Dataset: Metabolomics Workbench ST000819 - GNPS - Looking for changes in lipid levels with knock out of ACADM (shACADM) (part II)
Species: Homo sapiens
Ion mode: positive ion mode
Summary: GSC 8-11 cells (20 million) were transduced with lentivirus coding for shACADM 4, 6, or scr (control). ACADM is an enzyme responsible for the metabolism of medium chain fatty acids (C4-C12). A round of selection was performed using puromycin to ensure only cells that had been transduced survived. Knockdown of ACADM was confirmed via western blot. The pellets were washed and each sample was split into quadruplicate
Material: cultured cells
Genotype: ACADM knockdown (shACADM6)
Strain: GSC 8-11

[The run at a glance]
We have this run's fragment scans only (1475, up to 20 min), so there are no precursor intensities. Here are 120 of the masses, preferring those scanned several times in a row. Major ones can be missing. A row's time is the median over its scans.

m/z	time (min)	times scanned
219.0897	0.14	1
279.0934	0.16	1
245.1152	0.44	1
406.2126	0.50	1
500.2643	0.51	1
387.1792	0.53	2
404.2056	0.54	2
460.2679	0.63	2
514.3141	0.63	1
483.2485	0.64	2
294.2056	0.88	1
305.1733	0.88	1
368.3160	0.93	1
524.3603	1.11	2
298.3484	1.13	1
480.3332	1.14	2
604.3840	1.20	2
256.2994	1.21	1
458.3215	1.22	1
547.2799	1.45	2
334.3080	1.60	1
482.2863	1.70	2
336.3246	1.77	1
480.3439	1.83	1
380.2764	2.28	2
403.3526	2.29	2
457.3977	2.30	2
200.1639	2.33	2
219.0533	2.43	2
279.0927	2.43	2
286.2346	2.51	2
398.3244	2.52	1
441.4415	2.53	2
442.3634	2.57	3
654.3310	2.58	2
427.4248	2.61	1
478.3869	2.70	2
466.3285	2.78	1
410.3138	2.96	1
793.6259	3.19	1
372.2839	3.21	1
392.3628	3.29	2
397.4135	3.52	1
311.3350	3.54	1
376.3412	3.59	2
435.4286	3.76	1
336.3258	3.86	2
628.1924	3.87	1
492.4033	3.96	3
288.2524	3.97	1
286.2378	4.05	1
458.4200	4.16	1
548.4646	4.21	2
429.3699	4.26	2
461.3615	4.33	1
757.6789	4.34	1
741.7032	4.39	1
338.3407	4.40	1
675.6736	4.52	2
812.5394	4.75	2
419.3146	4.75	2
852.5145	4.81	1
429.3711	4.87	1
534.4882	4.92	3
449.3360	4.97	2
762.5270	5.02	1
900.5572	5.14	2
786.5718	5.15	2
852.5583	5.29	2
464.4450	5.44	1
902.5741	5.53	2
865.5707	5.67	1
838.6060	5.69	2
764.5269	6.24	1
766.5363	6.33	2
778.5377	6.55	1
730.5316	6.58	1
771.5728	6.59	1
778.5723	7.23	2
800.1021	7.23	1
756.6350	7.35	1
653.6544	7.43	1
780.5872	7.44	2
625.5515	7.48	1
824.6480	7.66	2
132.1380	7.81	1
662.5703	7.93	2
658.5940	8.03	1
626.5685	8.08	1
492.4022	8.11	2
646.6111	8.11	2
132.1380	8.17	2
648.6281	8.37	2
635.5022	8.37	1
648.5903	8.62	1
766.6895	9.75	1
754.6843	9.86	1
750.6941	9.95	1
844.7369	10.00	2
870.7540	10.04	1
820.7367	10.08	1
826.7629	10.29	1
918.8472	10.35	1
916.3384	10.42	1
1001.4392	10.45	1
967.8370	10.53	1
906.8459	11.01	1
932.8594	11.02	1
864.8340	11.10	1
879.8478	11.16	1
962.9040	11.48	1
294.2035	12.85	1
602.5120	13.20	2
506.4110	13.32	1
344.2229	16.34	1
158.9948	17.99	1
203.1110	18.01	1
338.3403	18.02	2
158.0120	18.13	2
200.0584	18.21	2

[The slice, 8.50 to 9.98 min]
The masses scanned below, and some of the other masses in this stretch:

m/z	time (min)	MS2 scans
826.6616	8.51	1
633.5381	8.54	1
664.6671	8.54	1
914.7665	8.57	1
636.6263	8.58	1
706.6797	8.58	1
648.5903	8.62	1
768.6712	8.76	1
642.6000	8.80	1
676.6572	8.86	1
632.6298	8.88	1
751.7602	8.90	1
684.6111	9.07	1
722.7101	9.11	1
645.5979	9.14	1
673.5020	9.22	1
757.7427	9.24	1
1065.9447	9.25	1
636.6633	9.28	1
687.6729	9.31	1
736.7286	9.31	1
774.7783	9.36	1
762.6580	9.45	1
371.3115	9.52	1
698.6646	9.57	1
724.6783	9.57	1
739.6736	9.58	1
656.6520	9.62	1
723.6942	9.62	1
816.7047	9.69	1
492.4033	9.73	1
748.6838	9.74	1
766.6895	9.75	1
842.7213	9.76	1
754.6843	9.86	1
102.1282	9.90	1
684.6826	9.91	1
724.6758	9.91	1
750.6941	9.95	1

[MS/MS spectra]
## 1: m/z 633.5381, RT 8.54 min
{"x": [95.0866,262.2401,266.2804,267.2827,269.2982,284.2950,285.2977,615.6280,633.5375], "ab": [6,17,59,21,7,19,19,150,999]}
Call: Best ion formula, uncertain: C38H74NaO5+. Another ion of the same compound would help confirm this.

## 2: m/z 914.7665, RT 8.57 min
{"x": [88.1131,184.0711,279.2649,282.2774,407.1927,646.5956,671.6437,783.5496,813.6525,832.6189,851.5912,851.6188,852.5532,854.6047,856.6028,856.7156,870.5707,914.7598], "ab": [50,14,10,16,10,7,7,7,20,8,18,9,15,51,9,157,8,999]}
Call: Best ion formula, uncertain: C57H102NO7+. The selected precursor is its M+2 isotope peak.

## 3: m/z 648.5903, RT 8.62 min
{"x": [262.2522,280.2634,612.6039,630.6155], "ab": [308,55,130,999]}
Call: Best ion formula, uncertain: C41H78NO4+. Much of the strong signal is not assigned to this ion.

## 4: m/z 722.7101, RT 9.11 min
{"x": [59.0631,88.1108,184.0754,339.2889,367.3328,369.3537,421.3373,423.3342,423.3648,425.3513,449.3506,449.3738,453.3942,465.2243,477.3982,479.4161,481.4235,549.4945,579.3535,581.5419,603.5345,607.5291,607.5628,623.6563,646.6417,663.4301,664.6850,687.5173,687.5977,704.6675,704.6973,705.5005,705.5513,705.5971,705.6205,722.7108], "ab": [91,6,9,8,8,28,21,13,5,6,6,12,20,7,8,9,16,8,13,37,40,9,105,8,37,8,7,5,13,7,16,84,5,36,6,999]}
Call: Neutral losses: H2O to 704.6973. By mass alone: 88.1108 C5H14N+.

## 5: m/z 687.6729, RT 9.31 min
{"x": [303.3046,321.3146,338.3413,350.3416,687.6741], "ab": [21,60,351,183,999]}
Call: Tentatively N-[[[(Z)-docos-13-enoyl]amino]methyl]docos-13-enamide, CCCCCCCCC=CCCCCCCCCCCCC(=O)NCNC(=O)CCCCCCCCCCCC=CCCCCCCCC or a related isomer (C45H86N2O2, [M+H]+).
Fragment ions:
m/z 303.3046 C22H39+
m/z 321.3146 C22H41O+
m/z 338.3413 C22H44NO+
m/z 350.3416 C23H44NO+
m/z 687.6741 C45H87N2O2+ precursor

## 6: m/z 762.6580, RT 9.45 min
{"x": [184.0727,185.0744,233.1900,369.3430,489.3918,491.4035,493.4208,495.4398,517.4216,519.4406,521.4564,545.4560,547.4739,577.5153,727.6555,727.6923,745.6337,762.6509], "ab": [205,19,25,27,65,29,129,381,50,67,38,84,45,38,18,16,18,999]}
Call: Lipid: TG 44:3 (C47H84O6, [M+NH4]+). Sum composition; the individual chains are not resolved.
Fragment ions:
m/z 233.1900 C16H25O+
m/z 489.3918 C31H53O4+
m/z 493.4208 C31H57O4+
m/z 495.4398 C31H59O4+
m/z 517.4216 C33H57O4+
m/z 519.4406 C33H59O4+
m/z 521.4564 C33H61O4+
m/z 545.4560 C35H61O4+
m/z 547.4739 C35H63O4+
m/z 577.5153 C37H69O4+
m/z 745.6337 C47H85O6+ (loss of NH3)
m/z 762.6509 C47H88NO6+ precursor

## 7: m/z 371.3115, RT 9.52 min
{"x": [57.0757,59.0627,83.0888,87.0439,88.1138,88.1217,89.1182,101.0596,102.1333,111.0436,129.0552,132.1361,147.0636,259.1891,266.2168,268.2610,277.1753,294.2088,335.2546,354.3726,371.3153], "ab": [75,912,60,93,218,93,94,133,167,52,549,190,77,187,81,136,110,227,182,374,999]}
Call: By mass alone: 129.0552 C6H9O3+, 87.0439 C4H7O2+.

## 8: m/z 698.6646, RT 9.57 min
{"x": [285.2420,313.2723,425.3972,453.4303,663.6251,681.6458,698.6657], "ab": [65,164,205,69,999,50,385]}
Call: [M+NH4]+ of DG 40:0, C43H84O5 (rule-based lipid annotation). Only the total of carbons and double bonds is known.
Fragment ions:
m/z 285.2420 C17H33O3+
m/z 313.2723 C19H37O3+
m/z 425.3972 C27H53O3+
m/z 453.4303 C29H57O3+
m/z 663.6251 C43H83O4+ (loss of H2O + NH3)
m/z 698.6657 C43H88NO5+ precursor

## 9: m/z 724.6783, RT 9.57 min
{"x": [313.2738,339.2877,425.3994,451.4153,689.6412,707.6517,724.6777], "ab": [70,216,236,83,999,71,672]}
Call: DG 42:1, C45H86O5, [M+NH4]+; diacylglycerol by its class-specific fragments.
Fragment ions:
m/z 313.2738 C19H37O3+
m/z 339.2877 C21H39O3+
m/z 425.3994 C27H53O3+
m/z 451.4153 C29H55O3+
m/z 689.6412 C45H85O4+ (loss of H2O + NH3)
m/z 707.6517 C45H87O5+ (loss of NH3)
m/z 724.6777 C45H90NO5+ precursor

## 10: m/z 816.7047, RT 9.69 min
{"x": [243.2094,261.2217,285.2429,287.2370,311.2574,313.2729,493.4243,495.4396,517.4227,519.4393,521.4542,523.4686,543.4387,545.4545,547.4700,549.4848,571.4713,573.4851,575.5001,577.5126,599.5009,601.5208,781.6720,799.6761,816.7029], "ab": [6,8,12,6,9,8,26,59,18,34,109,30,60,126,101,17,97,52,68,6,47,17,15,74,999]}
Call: triacylglycerol; TG 48:4; C51H90O6; [M+NH4]+. Only the total of carbons and double bonds is known.
Fragment ions:
m/z 243.2094 C18H27+
m/z 261.2217 C18H29O+
m/z 285.2429 C17H33O3+
m/z 287.2370 C20H31O+
m/z 311.2574 C19H35O3+
m/z 313.2729 C19H37O3+
m/z 493.4243 C31H57O4+
m/z 495.4396 C31H59O4+
m/z 517.4227 C33H57O4+
m/z 519.4393 C33H59O4+
m/z 521.4542 C33H61O4+
m/z 523.4686 C33H63O4+
m/z 543.4387 C35H59O4+
m/z 545.4545 C35H61O4+
m/z 547.4700 C35H63O4+
m/z 549.4848 C35H65O4+
m/z 571.4713 C37H63O4+
m/z 573.4851 C37H65O4+
m/z 575.5001 C37H67O4+
m/z 599.5009 C39H67O4+
m/z 601.5208 C39H69O4+
m/z 781.6720 C51H89O5+ (loss of H2O + NH3)
m/z 799.6761 C51H91O6+ (loss of NH3)
m/z 816.7029 C51H94NO6+ precursor

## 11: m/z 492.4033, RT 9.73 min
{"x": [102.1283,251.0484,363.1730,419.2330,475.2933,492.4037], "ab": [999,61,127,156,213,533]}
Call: Best ion formula, uncertain: C30H54NO4+. The call may need more than this one scan.

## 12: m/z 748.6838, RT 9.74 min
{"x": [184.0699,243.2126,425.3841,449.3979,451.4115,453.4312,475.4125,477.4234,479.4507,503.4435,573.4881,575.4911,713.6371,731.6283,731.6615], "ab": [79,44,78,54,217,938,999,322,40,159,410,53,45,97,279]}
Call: Best ion formula, uncertain: C47H90NO5+. Another ion of the same compound would help confirm this.
Fragment ions:
m/z 449.3979 C29H53O3+
m/z 451.4115 C29H55O3+
m/z 453.4312 C29H57O3+
m/z 475.4125 C31H55O3+
m/z 503.4435 C33H59O3+

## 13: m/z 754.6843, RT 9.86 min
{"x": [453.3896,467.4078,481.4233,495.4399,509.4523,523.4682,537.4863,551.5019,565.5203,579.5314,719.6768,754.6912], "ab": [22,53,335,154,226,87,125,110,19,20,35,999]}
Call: Best ion formula, uncertain: C46H92NO6+.
Fragment ions:
m/z 467.4078 C29H55O4+
m/z 481.4233 C30H57O4+
m/z 495.4399 C31H59O4+
m/z 509.4523 C32H61O4+
m/z 523.4682 C33H63O4+
m/z 537.4863 C34H65O4+
m/z 551.5019 C35H67O4+
m/z 565.5203 C36H69O4+
m/z 579.5314 C37H71O4+
m/z 754.6912 C46H92NO6+ precursor

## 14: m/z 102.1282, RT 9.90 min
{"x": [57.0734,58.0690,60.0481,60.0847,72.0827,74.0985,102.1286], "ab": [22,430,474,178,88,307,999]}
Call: Best ion formula, uncertain: C6H16N+. Much of the strong signal is not assigned to this ion.

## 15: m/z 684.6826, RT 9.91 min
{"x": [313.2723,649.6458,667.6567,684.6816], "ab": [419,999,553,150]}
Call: C43H90NO4+; most likely C43H86O4 as [M+NH4]+. No structure assigned. Likely class: Glycerolipids.
Fragment ions:
m/z 313.2723 C19H37O3+
m/z 649.6458 C43H85O3+ (loss of H2O + NH3)
m/z 667.6567 C43H87O4+ (loss of NH3)
m/z 684.6816 C43H90NO4+ precursor

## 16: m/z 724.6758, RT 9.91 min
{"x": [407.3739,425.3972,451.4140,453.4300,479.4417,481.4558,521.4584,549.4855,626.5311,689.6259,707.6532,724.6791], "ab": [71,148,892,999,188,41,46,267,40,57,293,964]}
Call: Tentative formulas, best first: C45H90NO5+, score 0.60. The first would be C45H86O5 as [M+NH4]+. If C45H90NO5+: fragment formulas: 707.6532 C45H87O5+, 479.4417 C31H59O3+, 453.4300 C29H57O3+, 451.4140 C29H55O3+, 425.3972 C27H53O3+.

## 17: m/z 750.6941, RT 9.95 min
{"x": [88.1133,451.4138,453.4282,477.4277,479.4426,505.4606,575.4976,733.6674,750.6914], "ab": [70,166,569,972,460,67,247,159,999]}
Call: The ion is best explained as C47H92NO5+.
Fragment ions:
m/z 451.4138 C29H55O3+
m/z 453.4282 C29H57O3+
m/z 477.4277 C31H57O3+
m/z 479.4426 C31H59O3+
m/z 505.4606 C33H61O3+
m/z 733.6674 C47H89O5+ (loss of NH3)
m/z 750.6914 C47H92NO5+ precursor

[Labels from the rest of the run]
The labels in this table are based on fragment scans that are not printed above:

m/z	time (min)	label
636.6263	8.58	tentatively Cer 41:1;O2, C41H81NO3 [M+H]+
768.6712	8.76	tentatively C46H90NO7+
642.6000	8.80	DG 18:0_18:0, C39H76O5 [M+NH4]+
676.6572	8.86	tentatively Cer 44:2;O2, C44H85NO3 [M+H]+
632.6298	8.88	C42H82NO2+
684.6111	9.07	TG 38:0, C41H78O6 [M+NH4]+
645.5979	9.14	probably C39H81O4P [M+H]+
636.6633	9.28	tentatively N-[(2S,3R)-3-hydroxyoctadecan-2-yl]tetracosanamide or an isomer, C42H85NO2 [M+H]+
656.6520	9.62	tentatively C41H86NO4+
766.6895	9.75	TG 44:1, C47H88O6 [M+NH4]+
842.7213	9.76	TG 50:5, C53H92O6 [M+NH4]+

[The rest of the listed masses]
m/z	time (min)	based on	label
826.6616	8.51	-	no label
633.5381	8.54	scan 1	tentatively C38H74NaO5+
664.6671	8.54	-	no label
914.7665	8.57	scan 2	perhaps an isotope peak of C57H102NO7+
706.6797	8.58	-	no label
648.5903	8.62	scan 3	tentatively C41H78NO4+ (the spectrum may be mixed)
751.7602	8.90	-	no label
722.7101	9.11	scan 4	no label
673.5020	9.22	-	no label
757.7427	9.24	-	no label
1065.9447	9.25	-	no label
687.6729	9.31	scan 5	tentatively N-[[[(Z)-docos-13-enoyl]amino]methyl]docos-13-enamide or an isomer, C45H86N2O2 [M+H]+, usually a lab contaminant
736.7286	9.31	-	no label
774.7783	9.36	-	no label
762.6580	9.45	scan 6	TG 44:3, C47H84O6 [M+NH4]+
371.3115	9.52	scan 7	no label
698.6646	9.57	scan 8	DG 40:0, C43H84O5 [M+NH4]+
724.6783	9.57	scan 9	DG 42:1, C45H86O5 [M+NH4]+
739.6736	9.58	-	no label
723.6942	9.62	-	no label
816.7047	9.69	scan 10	TG 48:4, C51H90O6 [M+NH4]+
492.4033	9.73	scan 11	tentatively C30H54NO4+
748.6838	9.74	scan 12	tentatively C47H90NO5+
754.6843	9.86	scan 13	tentatively C46H92NO6+
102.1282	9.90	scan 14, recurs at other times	tentatively C6H16N+ (the spectrum may be mixed) (perhaps background, or a peak's tail)
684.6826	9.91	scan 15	probably C43H86O4 [M+NH4]+
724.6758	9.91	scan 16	no label
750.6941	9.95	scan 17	C47H92NO5+